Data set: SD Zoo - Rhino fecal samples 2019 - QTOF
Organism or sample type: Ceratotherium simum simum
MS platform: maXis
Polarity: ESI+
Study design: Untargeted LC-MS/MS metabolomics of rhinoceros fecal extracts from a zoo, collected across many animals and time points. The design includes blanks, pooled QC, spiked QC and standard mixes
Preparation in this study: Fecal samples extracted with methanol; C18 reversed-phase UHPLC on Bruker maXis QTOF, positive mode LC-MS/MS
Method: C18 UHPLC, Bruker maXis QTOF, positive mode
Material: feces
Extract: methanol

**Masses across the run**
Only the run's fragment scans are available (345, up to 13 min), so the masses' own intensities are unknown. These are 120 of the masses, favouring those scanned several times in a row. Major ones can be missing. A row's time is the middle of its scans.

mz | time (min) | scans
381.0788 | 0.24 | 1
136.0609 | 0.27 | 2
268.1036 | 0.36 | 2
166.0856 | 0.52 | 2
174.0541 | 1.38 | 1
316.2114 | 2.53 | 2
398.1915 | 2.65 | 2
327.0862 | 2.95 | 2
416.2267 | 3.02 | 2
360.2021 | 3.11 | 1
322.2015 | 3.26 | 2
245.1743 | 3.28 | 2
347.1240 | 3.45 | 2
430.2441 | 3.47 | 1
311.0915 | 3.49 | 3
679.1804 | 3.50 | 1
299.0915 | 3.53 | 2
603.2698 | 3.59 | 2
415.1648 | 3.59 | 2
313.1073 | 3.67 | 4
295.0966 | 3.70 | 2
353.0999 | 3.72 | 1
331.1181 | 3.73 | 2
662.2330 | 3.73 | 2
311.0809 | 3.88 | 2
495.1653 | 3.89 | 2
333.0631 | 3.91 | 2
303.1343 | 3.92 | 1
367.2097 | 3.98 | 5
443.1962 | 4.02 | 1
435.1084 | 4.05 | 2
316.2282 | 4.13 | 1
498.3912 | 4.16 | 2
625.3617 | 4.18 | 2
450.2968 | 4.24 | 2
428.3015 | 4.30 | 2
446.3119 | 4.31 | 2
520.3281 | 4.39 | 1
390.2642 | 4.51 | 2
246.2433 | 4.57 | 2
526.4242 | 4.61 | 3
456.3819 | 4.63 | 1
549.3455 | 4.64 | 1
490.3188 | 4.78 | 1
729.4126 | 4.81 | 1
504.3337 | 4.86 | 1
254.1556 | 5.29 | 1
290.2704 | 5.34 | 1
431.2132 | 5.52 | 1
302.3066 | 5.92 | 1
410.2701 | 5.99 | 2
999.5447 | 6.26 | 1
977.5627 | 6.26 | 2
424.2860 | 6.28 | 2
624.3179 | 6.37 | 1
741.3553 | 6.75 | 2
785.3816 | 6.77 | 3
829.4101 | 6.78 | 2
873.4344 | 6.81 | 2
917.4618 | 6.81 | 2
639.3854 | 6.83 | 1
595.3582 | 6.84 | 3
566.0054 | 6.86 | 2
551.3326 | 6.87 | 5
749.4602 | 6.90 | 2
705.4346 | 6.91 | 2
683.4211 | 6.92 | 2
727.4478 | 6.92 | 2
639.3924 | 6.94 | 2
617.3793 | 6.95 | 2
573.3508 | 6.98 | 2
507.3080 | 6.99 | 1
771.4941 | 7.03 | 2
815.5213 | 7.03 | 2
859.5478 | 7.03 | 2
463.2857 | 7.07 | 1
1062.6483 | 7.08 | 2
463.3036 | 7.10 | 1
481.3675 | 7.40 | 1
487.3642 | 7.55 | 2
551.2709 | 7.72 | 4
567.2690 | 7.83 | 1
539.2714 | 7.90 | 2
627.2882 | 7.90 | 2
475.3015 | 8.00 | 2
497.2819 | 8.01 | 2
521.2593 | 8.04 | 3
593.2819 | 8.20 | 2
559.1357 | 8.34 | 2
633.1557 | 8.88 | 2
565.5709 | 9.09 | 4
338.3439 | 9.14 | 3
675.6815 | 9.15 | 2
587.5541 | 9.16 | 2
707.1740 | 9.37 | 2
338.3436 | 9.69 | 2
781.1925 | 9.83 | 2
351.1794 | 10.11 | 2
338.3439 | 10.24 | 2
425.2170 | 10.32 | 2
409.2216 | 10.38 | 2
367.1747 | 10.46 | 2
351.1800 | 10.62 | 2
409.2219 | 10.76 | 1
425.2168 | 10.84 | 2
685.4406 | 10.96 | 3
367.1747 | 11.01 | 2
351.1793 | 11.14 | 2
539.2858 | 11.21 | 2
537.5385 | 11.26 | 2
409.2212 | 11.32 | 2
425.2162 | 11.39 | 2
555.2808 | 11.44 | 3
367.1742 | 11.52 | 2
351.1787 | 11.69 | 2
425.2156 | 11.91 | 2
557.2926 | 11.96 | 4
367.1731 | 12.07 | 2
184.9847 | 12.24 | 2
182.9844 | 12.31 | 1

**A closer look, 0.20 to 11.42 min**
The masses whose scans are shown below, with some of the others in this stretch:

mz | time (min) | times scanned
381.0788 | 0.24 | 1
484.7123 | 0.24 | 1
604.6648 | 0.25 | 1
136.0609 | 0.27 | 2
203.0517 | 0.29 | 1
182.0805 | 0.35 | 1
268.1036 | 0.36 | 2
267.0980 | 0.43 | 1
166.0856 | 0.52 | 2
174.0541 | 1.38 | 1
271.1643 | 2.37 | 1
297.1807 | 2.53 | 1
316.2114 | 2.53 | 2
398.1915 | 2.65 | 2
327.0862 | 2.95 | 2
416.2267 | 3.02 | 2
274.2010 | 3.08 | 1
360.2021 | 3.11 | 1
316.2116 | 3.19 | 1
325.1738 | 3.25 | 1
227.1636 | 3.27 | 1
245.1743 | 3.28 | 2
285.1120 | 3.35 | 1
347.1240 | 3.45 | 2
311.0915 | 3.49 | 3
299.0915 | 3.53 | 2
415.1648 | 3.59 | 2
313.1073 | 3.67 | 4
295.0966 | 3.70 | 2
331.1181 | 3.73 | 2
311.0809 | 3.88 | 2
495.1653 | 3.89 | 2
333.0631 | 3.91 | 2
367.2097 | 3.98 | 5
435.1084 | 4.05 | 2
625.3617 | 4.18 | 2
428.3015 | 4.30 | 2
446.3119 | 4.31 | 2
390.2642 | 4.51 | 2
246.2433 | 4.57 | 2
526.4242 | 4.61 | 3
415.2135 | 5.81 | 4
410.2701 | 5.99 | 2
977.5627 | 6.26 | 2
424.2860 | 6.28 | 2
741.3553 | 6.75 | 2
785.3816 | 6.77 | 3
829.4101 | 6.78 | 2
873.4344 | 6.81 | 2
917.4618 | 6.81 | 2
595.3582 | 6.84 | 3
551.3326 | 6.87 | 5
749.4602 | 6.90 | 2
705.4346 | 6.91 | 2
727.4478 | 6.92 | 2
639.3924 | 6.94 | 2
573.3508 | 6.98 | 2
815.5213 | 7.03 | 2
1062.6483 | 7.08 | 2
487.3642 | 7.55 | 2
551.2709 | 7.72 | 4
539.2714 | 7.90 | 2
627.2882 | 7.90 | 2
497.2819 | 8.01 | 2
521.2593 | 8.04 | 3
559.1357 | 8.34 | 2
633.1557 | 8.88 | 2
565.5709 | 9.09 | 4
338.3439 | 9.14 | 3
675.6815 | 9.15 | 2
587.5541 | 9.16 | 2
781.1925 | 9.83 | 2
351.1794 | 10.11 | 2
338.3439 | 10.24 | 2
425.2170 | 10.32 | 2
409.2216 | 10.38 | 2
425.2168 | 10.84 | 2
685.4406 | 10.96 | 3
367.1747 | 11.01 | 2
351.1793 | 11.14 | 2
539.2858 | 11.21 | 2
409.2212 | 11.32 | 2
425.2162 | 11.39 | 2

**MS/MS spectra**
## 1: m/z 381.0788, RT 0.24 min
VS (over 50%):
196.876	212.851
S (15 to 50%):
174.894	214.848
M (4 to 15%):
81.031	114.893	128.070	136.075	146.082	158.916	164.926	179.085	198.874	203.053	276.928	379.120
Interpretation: Reads as inorganic or metal-containing ion.

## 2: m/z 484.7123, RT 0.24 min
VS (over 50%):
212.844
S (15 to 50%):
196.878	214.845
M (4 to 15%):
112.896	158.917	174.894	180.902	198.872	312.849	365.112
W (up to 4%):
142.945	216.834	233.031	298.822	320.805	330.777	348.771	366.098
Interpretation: Reads as inorganic or metal-containing ion. A better scan would help confirm this.

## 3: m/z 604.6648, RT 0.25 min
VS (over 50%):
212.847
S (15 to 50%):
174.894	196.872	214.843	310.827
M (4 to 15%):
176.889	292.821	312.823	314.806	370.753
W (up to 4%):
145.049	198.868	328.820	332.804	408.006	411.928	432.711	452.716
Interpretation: Reads as inorganic or metal-containing ion.

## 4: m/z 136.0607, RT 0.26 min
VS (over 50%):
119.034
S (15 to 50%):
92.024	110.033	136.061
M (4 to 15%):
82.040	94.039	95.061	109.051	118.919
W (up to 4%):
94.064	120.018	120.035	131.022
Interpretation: Tentative composition C4H10NO4+.
Peak formulas, by exact mass:
  m/z 136.061 precursor
  m/z 119.034 C4H7O4+
  m/z 109.051 C3H9O4+

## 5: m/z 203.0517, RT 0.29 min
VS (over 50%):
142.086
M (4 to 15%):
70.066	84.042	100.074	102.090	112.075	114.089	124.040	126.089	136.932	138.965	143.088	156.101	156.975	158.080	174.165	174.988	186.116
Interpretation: Reads as inorganic or metal-containing ion. A better scan would help confirm this.

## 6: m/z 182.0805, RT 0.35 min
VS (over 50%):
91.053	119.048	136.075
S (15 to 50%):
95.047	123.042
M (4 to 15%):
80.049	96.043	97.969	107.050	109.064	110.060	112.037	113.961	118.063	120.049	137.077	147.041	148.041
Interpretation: [M+H]+ of C9H11NO3, probably Tyrosine, NC(Cc1ccc(O)cc1)C(=O)O. Likely class: Carboxylic acids and derivatives.
Peak formulas, by exact mass:
  m/z 148.041 C8H6NO2+
  m/z 136.075 C8H10NO+ tyrosine immonium
  m/z 123.042 C7H7O2+
  m/z 119.048 C8H7O+
  m/z 110.060 C6H8NO+
  m/z 109.064 C7H9O+ (piece *Cc1ccc(O)cc1)
  m/z 107.050 C7H7O+ hydroxybenzyl
  m/z 96.043 C5H6NO+
  m/z 95.047 C6H7O+ (piece *c1ccc(O)cc1)
  m/z 91.053 C7H7+ benzyl/tropylium
  m/z 80.049 C5H6N+
Structure candidates for C9H11NO3 [M+H]+, most likely first:
  Tyrosine, NC(Cc1ccc(O)cc1)C(=O)O: 88%
  other: 12%

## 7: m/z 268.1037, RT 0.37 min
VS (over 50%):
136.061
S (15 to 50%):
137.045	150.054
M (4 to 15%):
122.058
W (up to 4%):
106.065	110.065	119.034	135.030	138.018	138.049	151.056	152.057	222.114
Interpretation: Tentatively Adenosine, Nc1ncnc2c1ncn2C1OC(CO)C(O)C1O (C10H13N5O4, [M+H]+). Likely class: Purine nucleosides.
Peak formulas, by exact mass:
  m/z 150.054 C8H8NO2+
  m/z 137.045 C5H5N4O+
Structure candidates for C10H13N5O4 [M+H]+, most likely first:
  Adenosine, Nc1ncnc2c1ncn2C1OC(CO)C(O)C1O: 65%
  2'-Deoxyguanosine, N=c1nc(O)c2ncn(C3CC(O)C(CO)O3)c2[nH]1: 3%
  other: 32%

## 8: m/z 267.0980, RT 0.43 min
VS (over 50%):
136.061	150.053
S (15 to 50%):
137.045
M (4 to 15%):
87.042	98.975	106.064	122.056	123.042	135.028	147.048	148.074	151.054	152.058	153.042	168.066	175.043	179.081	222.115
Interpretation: Tentative composition C12H15N2O5+. A better scan would help confirm this.
Peak formulas, by exact mass:
  m/z 179.081 C9H11N2O2+
  m/z 168.066 C8H10NO3+
  m/z 150.053 C8H8NO2+
  m/z 137.045 C4H9O5+
  m/z 136.061 C4H10NO4+
  m/z 135.028 C4H7O5+
  m/z 123.042 C7H7O2+
  m/z 106.064 C7H8N+
  m/z 87.042 C4H7O2+

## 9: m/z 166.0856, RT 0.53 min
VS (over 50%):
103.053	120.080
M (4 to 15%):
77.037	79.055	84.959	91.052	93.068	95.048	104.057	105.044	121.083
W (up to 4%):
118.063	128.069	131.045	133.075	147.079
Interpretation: C9H11NO2, seen as [M+H]+; assigned to Phenylalanine, NC(Cc1ccccc1)C(=O)O. Likely class: Carboxylic acids and derivatives.
Peak formulas, by exact mass:
  m/z 120.080 C8H10N+ phenylalanine immonium
  m/z 103.053 C8H7+
  m/z 95.048 C6H7O+
  m/z 93.068 C7H9+ (piece *Cc1ccccc1)
  m/z 91.052 C7H7+ benzyl/tropylium
  m/z 79.055 C6H7+ (piece *c1ccccc1)
  m/z 77.037 C6H5+ phenyl
Structure candidates for C9H11NO2 [M+H]+, most likely first:
  Phenylalanine, NC(Cc1ccccc1)C(=O)O: 94%
  other: 6%

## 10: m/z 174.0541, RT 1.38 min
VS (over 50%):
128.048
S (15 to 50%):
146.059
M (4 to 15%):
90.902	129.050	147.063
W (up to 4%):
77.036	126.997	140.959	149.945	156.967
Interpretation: Tentatively 2-quinolinecarboxylic acid, O=C(O)c1ccc2ccccc2n1 (C10H7NO2, [M+H]+).
Peak formulas, by exact mass:
  m/z 146.059 C9H8NO+
  m/z 128.048 C9H6N+
Structure candidates for C10H7NO2 [M+H]+, most likely first:
  2-quinolinecarboxylic acid, O=C(O)c1ccc2ccccc2n1: 64%
  other: 36%

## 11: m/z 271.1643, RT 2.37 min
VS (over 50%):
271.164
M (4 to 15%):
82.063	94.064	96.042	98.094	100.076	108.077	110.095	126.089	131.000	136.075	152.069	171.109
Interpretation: The ion is C13H23N2O4+. A better scan would help confirm this.

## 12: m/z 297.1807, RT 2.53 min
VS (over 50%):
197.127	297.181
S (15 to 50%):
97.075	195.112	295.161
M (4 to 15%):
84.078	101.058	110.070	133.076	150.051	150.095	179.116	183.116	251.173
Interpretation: Tentative composition C15H25N2O4+.
Peak formulas, by exact mass:
  m/z 297.181 precursor
  m/z 251.173 C14H23N2O2+
  m/z 197.127 C10H17N2O2+
  m/z 195.112 C10H15N2O2+
  m/z 183.116 C14H15+
  m/z 133.076 C8H9N2+
  m/z 97.075 C5H9N2+

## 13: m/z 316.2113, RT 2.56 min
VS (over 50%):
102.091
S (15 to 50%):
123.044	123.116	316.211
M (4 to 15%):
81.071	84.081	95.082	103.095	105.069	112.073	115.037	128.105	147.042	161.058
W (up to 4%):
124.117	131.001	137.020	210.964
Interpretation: C16H30NO5+; most likely C16H29NO5 as [M+H]+. No structure assigned. A better scan would help confirm this.
Peak formulas, by exact mass:
  m/z 316.211 precursor
  m/z 161.058 C10H9O2+
  m/z 123.116 C9H15+
  m/z 123.044 C7H7O2+
  m/z 115.037 C5H7O3+
  m/z 105.069 C8H9+
  m/z 102.091 C5H12NO+
  m/z 84.081 C5H10N+
  m/z 81.071 C6H9+
Structure candidates for C16H29NO5 [M+H]+, most likely first:
  COC(=O)CCC(=O)OCCN1C(C)(C)CC(O)CC1(C)C: 9%
  CC1(C)CC(OC(=O)CCCC(=O)O)CC(C)(C)N1CCO (in silico): 3%
  other: 88%

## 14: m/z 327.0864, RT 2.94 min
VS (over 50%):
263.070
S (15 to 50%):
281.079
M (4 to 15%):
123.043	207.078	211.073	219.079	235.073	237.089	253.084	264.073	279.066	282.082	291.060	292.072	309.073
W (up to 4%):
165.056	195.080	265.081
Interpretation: C18H15O6+; most likely C18H14O6 as [M+H]+. No structure assigned.
Peak formulas, by exact mass:
  m/z 309.073 C18H13O5+
  m/z 281.079 C17H13O4+
  m/z 279.066 C17H11O4+
  m/z 263.070 C17H11O3+
  m/z 253.084 C16H13O3+
  m/z 237.089 C16H13O2+
  m/z 235.073 C16H11O2+
  m/z 219.079 C16H11O+
  m/z 211.073 C14H11O2+
  m/z 123.043 C7H7O2+

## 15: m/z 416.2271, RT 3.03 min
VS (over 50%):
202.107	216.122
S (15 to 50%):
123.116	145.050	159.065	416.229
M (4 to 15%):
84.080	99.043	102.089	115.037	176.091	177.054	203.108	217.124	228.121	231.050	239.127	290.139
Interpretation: C20H34NO8+; most likely C20H33NO8 as [M+H]+. No structure assigned.
Peak formulas, by exact mass:
  m/z 416.229 precursor
  m/z 239.127 C13H19O4+
  m/z 231.050 C9H11O7+
  m/z 228.121 C11H18NO4+
  m/z 216.122 C10H18NO4+
  m/z 202.107 C9H16NO4+
  m/z 177.054 C10H9O3+
  m/z 176.091 C7H14NO4+
  m/z 159.065 C7H11O4+
  m/z 145.050 C6H9O4+
  m/z 123.116 C9H15+
  m/z 99.043 C5H7O2+
  m/z 84.080 C5H10N+
Structure candidates for C20H33NO8 [M+H]+, most likely first:
  COC(=O)CCC(=O)OC1CC(C)(C)N(CCOC(=O)CCC(=O)O)C(C)(C)C1 (in silico): 21%
  other: 79%

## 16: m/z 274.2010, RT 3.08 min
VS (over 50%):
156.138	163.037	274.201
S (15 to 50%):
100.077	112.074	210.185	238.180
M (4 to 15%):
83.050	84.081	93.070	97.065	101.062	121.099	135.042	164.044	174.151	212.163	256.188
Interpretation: C14H28NO4+; most likely C14H27NO4 as [M+H]+. No structure assigned. Likely class: Fatty Acyls.
Peak formulas, by exact mass:
  m/z 274.201 precursor
  m/z 256.188 C14H26NO3+
  m/z 238.180 C14H24NO2+
  m/z 212.163 C12H22NO2+
  m/z 210.185 C13H24NO+
  m/z 156.138 C9H18NO+
  m/z 112.074 C6H10NO+
  m/z 101.062 C5H9O2+
  m/z 100.077 C5H10NO+
  m/z 97.065 C6H9O+
  m/z 93.070 C7H9+
  m/z 84.081 C5H10N+
  m/z 83.050 C5H7O+
Structure candidates for C14H27NO4 [M+H]+, most likely first:
  O=C(O)CCCCCCCCNCCCCC(=O)O (in silico): 15%
  other: 85%

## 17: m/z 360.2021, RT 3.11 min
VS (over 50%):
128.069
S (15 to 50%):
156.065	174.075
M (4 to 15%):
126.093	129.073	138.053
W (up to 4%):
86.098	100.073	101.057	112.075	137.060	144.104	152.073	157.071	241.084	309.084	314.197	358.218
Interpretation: C17H30NO7+; most likely C17H29NO7 as [M+H]+. No structure assigned. Likely class: Carboxylic acids and derivatives.
Peak formulas, by exact mass:
  m/z 174.075 C7H12NO4+
  m/z 156.065 C7H10NO3+
  m/z 128.069 C6H10NO2+
  m/z 126.093 C7H12NO+

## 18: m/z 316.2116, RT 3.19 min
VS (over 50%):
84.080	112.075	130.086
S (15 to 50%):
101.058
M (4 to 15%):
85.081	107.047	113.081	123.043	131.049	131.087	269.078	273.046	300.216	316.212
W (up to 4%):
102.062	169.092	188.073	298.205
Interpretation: C16H30NO5+; most likely C16H29NO5 as [M+H]+. No structure assigned.
Peak formulas, by exact mass:
  m/z 316.212 precursor
  m/z 131.049 C9H7O+
  m/z 130.086 C6H12NO2+
  m/z 123.043 C7H7O2+
  m/z 112.075 C6H10NO+
  m/z 107.047 C7H7O+
  m/z 101.058 C5H9O2+
  m/z 84.080 C5H10N+

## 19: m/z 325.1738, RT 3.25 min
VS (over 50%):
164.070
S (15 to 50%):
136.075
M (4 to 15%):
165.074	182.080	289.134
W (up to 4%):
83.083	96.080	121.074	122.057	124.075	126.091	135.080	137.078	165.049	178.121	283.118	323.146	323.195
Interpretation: Tentative composition C16H25N2O5+. A better scan would help confirm this.
Peak formulas, by exact mass:
  m/z 182.080 C9H12NO3+
  m/z 164.070 C9H10NO2+
  m/z 136.075 C8H10NO+

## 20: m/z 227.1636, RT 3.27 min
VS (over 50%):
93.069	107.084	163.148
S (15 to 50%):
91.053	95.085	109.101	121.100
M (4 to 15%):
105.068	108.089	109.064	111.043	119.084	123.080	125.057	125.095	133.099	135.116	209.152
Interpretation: C13H23O3+; most likely C13H22O3 as [M+H]+. No structure assigned.
Peak formulas, by exact mass:
  m/z 209.152 C13H21O2+
  m/z 163.148 C12H19+
  m/z 135.116 C10H15+
  m/z 125.095 C8H13O+
  m/z 123.080 C8H11O+
  m/z 121.100 C9H13+
  m/z 119.084 C9H11+
  m/z 111.043 C6H7O2+
  m/z 109.101 C8H13+
  m/z 109.064 C7H9O+
  m/z 107.084 C8H11+
  m/z 105.068 C8H9+
  m/z 95.085 C7H11+
  m/z 93.069 C7H9+
  m/z 91.053 C7H7+

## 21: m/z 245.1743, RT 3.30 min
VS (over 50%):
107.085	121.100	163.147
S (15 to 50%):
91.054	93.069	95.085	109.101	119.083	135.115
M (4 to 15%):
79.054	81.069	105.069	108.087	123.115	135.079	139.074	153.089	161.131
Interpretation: C13H25O4+; most likely C13H24O4 as [M+H]+. No structure assigned.
Peak formulas, by exact mass:
  m/z 163.147 C12H19+
  m/z 161.131 C12H17+
  m/z 135.115 C10H15+
  m/z 123.115 C9H15+
  m/z 121.100 C9H13+
  m/z 109.101 C8H13+
  m/z 107.085 C8H11+
  m/z 105.069 C8H9+
  m/z 95.085 C7H11+
  m/z 93.069 C7H9+
  m/z 91.054 C7H7+
  m/z 81.069 C6H9+
  m/z 79.054 C6H7+

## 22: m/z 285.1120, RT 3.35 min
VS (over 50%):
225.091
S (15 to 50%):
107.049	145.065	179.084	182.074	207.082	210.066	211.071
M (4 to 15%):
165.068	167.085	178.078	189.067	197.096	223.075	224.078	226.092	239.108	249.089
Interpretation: C17H17O4+; most likely C17H16O4 as [M+H]+. No structure assigned.
Peak formulas, by exact mass:
  m/z 249.089 C17H13O2+
  m/z 239.108 C16H15O2+
  m/z 225.091 C15H13O2+
  m/z 223.075 C15H11O2+
  m/z 207.082 C15H11O+
  m/z 197.096 C14H13O+
  m/z 179.084 C14H11+
  m/z 167.085 C13H11+
  m/z 165.068 C13H9+
  m/z 145.065 C10H9O+
  m/z 107.049 C7H7O+

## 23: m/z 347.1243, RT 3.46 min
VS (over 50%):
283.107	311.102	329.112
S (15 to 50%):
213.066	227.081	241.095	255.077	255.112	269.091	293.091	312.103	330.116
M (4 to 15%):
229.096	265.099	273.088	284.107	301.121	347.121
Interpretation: C17H19N2O6+; most likely C17H18N2O6 as [M+H]+. No structure assigned.
Peak formulas, by exact mass:
  m/z 347.121 precursor
  m/z 329.112 C17H17N2O5+
  m/z 311.102 C17H15N2O4+
  m/z 301.121 C16H17N2O4+
  m/z 293.091 C17H13N2O3+
  m/z 283.107 C16H15N2O3+
  m/z 273.088 C14H13N2O4+
  m/z 269.091 C15H13N2O3+
  m/z 265.099 C16H13N2O2+
  m/z 255.112 C15H15N2O2+
  m/z 255.077 C14H11N2O3+
  m/z 229.096 C13H13N2O2+
  m/z 227.081 C13H11N2O2+
  m/z 213.066 C12H9N2O2+

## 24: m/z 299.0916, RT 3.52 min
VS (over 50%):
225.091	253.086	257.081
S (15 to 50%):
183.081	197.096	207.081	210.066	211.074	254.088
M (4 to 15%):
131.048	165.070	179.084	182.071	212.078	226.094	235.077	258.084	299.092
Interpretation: The ion is C17H15O5+.
Peak formulas, by exact mass:
  m/z 299.092 precursor
  m/z 257.081 C15H13O4+
  m/z 253.086 C16H13O3+
  m/z 235.077 C16H11O2+
  m/z 225.091 C15H13O2+
  m/z 211.074 C14H11O2+
  m/z 207.081 C15H11O+
  m/z 197.096 C14H13O+
  m/z 183.081 C13H11O+
  m/z 179.084 C14H11+
  m/z 165.070 C13H9+
  m/z 131.048 C9H7O+

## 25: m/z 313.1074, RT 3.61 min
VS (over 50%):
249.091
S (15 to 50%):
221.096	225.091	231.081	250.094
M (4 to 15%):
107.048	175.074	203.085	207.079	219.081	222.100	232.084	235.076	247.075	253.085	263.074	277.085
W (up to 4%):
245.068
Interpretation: C18H17O5+; most likely C18H16O5 as [M+H]+. No structure assigned.
Peak formulas, by exact mass:
  m/z 277.085 C18H13O3+
  m/z 253.085 C16H13O3+
  m/z 249.091 C17H13O2+
  m/z 247.075 C17H11O2+
  m/z 235.076 C16H11O2+
  m/z 231.081 C17H11O+
  m/z 225.091 C15H13O2+
  m/z 221.096 C16H13O+
  m/z 219.081 C16H11O+
  m/z 207.079 C15H11O+
  m/z 203.085 C16H11+
  m/z 175.074 C11H11O2+
  m/z 107.048 C7H7O+

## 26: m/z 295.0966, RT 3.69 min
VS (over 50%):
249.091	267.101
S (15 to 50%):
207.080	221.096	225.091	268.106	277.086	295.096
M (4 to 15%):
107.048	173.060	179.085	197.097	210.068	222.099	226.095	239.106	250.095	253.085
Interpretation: The ion is C18H15O4+.
Peak formulas, by exact mass:
  m/z 295.096 precursor
  m/z 277.086 C18H13O3+
  m/z 267.101 C17H15O3+
  m/z 253.085 C16H13O3+
  m/z 249.091 C17H13O2+
  m/z 239.106 C16H15O2+
  m/z 225.091 C15H13O2+
  m/z 221.096 C16H13O+
  m/z 207.080 C15H11O+
  m/z 197.097 C14H13O+
  m/z 179.085 C14H11+
  m/z 173.060 C11H9O2+
  m/z 107.048 C7H7O+

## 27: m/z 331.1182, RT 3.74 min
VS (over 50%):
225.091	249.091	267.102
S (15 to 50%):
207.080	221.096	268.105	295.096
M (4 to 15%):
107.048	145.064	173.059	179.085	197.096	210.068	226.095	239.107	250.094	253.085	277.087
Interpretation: C18H19O6+; most likely C18H18O6 as [M+H]+. No structure assigned.
Peak formulas, by exact mass:
  m/z 295.096 C18H15O4+
  m/z 277.087 C18H13O3+
  m/z 267.102 C17H15O3+
  m/z 253.085 C16H13O3+
  m/z 249.091 C17H13O2+
  m/z 239.107 C16H15O2+
  m/z 225.091 C15H13O2+
  m/z 221.096 C16H13O+
  m/z 207.080 C15H11O+
  m/z 197.096 C14H13O+
  m/z 179.085 C14H11+
  m/z 173.059 C11H9O2+
  m/z 145.064 C10H9O+
  m/z 107.048 C7H7O+

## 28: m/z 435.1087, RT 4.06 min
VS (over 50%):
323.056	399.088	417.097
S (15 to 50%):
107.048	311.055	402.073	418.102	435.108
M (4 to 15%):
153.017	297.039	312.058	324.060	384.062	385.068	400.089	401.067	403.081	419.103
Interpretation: C24H19O8+; most likely C24H18O8 as [M+H]+. No structure assigned.
Peak formulas, by exact mass:
  m/z 435.108 precursor
  m/z 417.097 C24H17O7+
  m/z 403.081 C23H15O7+
  m/z 401.067 C23H13O7+
  m/z 399.088 C24H15O6+
  m/z 385.068 C23H13O6+
  m/z 323.056 C18H11O6+
  m/z 311.055 C17H11O6+
  m/z 297.039 C16H9O6+
  m/z 153.017 C7H5O4+
  m/z 107.048 C7H7O+

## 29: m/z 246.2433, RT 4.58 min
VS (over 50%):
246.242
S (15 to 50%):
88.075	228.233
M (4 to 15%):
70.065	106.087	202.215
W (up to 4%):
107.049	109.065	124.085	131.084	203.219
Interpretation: The ion is C14H32NO2+.
Peak formulas, by exact mass:
  m/z 246.242 precursor
  m/z 228.233 C14H30NO+
  m/z 202.215 C12H28NO+

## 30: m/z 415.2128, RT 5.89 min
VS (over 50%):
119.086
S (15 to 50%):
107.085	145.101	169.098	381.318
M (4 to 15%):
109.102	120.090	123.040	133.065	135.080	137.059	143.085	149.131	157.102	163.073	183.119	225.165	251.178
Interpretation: The ion is C24H31O6+.
Peak formulas, by exact mass:
  m/z 251.178 C19H23+
  m/z 225.165 C17H21+
  m/z 183.119 C14H15+
  m/z 157.102 C12H13+
  m/z 149.131 C11H17+
  m/z 145.101 C11H13+
  m/z 143.085 C11H11+
  m/z 137.059 C8H9O2+
  m/z 135.080 C9H11O+
  m/z 133.065 C9H9O+
  m/z 119.086 C9H11+
  m/z 109.102 C8H13+
  m/z 107.085 C8H11+

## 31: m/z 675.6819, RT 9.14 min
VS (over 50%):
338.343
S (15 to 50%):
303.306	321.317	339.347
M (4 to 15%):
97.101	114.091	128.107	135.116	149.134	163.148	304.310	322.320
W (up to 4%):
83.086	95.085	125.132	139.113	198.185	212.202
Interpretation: The ion is C44H87N2O2+.
Peak formulas, by exact mass:
  m/z 338.343 C22H44NO+
  m/z 321.317 C22H41O+
  m/z 303.306 C22H39+
  m/z 163.148 C12H19+
  m/z 149.134 C11H17+
  m/z 135.116 C10H15+
  m/z 128.107 C7H14NO+
  m/z 114.091 C6H12NO+
  m/z 97.101 C7H13+

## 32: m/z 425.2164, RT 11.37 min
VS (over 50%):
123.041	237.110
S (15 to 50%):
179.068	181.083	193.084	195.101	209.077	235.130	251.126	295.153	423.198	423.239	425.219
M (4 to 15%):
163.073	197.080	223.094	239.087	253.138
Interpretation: C20H34NaO8+; most likely C20H34O8 as [M+Na]+. No structure assigned.
Peak formulas, by exact mass:
  m/z 425.219 precursor
  m/z 253.138 C12H22NaO4+
  m/z 239.087 C10H16NaO5+
  m/z 209.077 C9H14NaO4+
  m/z 181.083 C8H14NaO3+
  m/z 179.068 C8H12NaO3+
  m/z 163.073 C8H12NaO2+
  m/z 123.041 C5H8NaO2+

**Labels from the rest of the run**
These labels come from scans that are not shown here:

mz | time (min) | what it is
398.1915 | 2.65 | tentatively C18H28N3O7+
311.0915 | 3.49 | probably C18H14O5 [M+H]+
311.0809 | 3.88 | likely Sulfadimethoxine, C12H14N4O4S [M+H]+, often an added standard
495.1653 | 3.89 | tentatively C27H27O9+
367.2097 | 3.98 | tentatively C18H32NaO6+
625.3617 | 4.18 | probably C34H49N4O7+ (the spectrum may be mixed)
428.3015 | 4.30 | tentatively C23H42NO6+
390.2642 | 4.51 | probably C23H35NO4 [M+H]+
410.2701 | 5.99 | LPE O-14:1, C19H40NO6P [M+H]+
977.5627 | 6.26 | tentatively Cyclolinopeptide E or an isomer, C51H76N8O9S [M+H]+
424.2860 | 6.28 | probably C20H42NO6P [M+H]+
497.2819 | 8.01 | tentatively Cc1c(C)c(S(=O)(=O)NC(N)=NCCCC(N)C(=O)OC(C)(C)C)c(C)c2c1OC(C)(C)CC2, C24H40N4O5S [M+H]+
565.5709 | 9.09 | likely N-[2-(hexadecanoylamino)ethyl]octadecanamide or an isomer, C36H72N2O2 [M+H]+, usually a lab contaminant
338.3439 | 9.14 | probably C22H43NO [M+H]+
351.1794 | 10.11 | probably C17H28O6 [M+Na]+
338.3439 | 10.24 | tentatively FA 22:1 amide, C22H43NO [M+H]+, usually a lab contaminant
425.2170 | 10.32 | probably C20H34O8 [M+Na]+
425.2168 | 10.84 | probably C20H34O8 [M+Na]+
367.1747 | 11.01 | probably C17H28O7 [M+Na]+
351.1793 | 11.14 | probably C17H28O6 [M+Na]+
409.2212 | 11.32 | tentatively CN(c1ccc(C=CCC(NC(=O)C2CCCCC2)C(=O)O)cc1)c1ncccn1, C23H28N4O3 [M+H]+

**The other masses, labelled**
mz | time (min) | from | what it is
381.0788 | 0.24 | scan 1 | probably an inorganic or metal-containing ion
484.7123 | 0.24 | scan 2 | probably an inorganic or metal-containing ion
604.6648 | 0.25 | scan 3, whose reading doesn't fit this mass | no label
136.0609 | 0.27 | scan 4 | tentatively C4H10NO4+
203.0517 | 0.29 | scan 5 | probably an inorganic or metal-containing ion
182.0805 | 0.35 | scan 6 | likely Tyrosine, C9H11NO3 [M+H]+
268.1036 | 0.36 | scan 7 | tentatively Adenosine, C10H13N5O4 [M+H]+
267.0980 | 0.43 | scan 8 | tentatively C12H15N2O5+
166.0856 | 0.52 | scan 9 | Phenylalanine, C9H11NO2 [M+H]+
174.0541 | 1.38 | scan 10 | tentatively 2-quinolinecarboxylic acid, C10H7NO2 [M+H]+
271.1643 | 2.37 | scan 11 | probably C13H23N2O4+
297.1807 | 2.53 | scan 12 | tentatively C15H25N2O4+
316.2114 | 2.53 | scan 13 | probably C16H29NO5 [M+H]+
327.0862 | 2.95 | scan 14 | probably C18H14O6 [M+H]+
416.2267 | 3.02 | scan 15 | probably C20H33NO8 [M+H]+
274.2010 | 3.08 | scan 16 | probably C14H27NO4 [M+H]+
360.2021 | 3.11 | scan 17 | probably C17H29NO7 [M+H]+
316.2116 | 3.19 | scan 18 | probably C16H29NO5 [M+H]+
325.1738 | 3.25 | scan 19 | tentatively C16H25N2O5+
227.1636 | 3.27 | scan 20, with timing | probably [M+H-H2O]+ of the molecule that gives 245.1743 (C13H24O4)
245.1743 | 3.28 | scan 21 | probably C13H24O4 [M+H]+
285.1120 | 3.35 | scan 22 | probably C17H16O4 [M+H]+
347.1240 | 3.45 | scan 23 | probably C17H18N2O6 [M+H]+
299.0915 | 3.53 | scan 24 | C17H15O5+
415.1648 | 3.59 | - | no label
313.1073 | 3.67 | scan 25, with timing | probably [M+H-H2O]+ of the molecule that gives 331.1181 (C18H18O6)
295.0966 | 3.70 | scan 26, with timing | probably [M+H-2H2O]+ of the molecule that gives 331.1181 (C18H18O6)
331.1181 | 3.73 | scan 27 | probably C18H18O6 [M+H]+
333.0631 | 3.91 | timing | probably [M+Na]+ of the molecule that gives 311.0809 (likely Sulfadimethoxine), often an added standard
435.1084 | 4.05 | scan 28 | probably C24H18O8 [M+H]+
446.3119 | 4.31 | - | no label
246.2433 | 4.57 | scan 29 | C14H32NO2+
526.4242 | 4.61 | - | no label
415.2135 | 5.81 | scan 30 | C24H31O6+
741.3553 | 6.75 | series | likely a PEG-type polymer or detergent, in a series with steps of C2H4O
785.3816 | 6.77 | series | likely a PEG-type polymer or detergent, in a series with steps of C2H4O
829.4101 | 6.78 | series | likely a PEG-type polymer or detergent, in a series with steps of C2H4O
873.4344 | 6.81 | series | likely a PEG-type polymer or detergent, in a series with steps of C2H4O
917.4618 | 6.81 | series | likely a PEG-type polymer or detergent, in a series with steps of C2H4O
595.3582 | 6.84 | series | likely a PEG-type polymer or detergent, in a series with steps of C2H4O
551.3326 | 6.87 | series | likely a PEG-type polymer or detergent, in a series with steps of C2H4O
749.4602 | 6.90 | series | likely a PEG-type polymer or detergent, in a series with steps of C2H4O
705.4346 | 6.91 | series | likely a PEG-type polymer or detergent, in a series with steps of C2H4O
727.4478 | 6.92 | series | likely a PEG-type polymer or detergent, in a series with steps of C2H4O
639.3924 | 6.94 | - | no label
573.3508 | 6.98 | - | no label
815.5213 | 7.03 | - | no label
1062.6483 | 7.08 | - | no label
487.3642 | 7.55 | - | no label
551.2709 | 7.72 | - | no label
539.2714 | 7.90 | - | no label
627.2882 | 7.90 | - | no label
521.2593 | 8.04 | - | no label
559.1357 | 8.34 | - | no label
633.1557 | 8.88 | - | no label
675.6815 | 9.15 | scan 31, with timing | probably [2M+H]+ of the molecule that gives 338.3439 (C22H43NO)
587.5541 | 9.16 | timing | probably [M+Na]+ of the molecule that gives 565.5709 (likely N-[2-(hexadecanoylamino)ethyl]octadecanamide or an isomer), usually a lab contaminant
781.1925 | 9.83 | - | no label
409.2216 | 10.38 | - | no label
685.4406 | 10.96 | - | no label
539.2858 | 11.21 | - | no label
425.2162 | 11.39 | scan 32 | probably C20H34O8 [M+Na]+

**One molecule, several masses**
- At 3.28 min, 2 masses probably come from one molecule, C13H24O4: 245.1743 [M+H]+ and 227.1636 [M+H-H2O]+.
- At 3.73 min, 3 masses probably come from one molecule, C18H18O6: 331.1181 [M+H]+, 313.1073 [M+H-H2O]+ and 295.0966 [M+H-2H2O]+.
- At 3.88 min, 2 masses probably come from one molecule, likely Sulfadimethoxine (C12H14N4O4S), often an added standard: 311.0809 [M+H]+ and 333.0631 [M+Na]+.
- At 9.09 min, 2 masses probably come from one molecule, likely N-[2-(hexadecanoylamino)ethyl]octadecanamide or an isomer (C36H72N2O2), usually a lab contaminant: 565.5709 [M+H]+ and 587.5541 [M+Na]+.
- At 9.14 min, 2 masses probably come from one molecule, C22H43NO: 338.3439 [M+H]+ and 675.6815 [2M+H]+.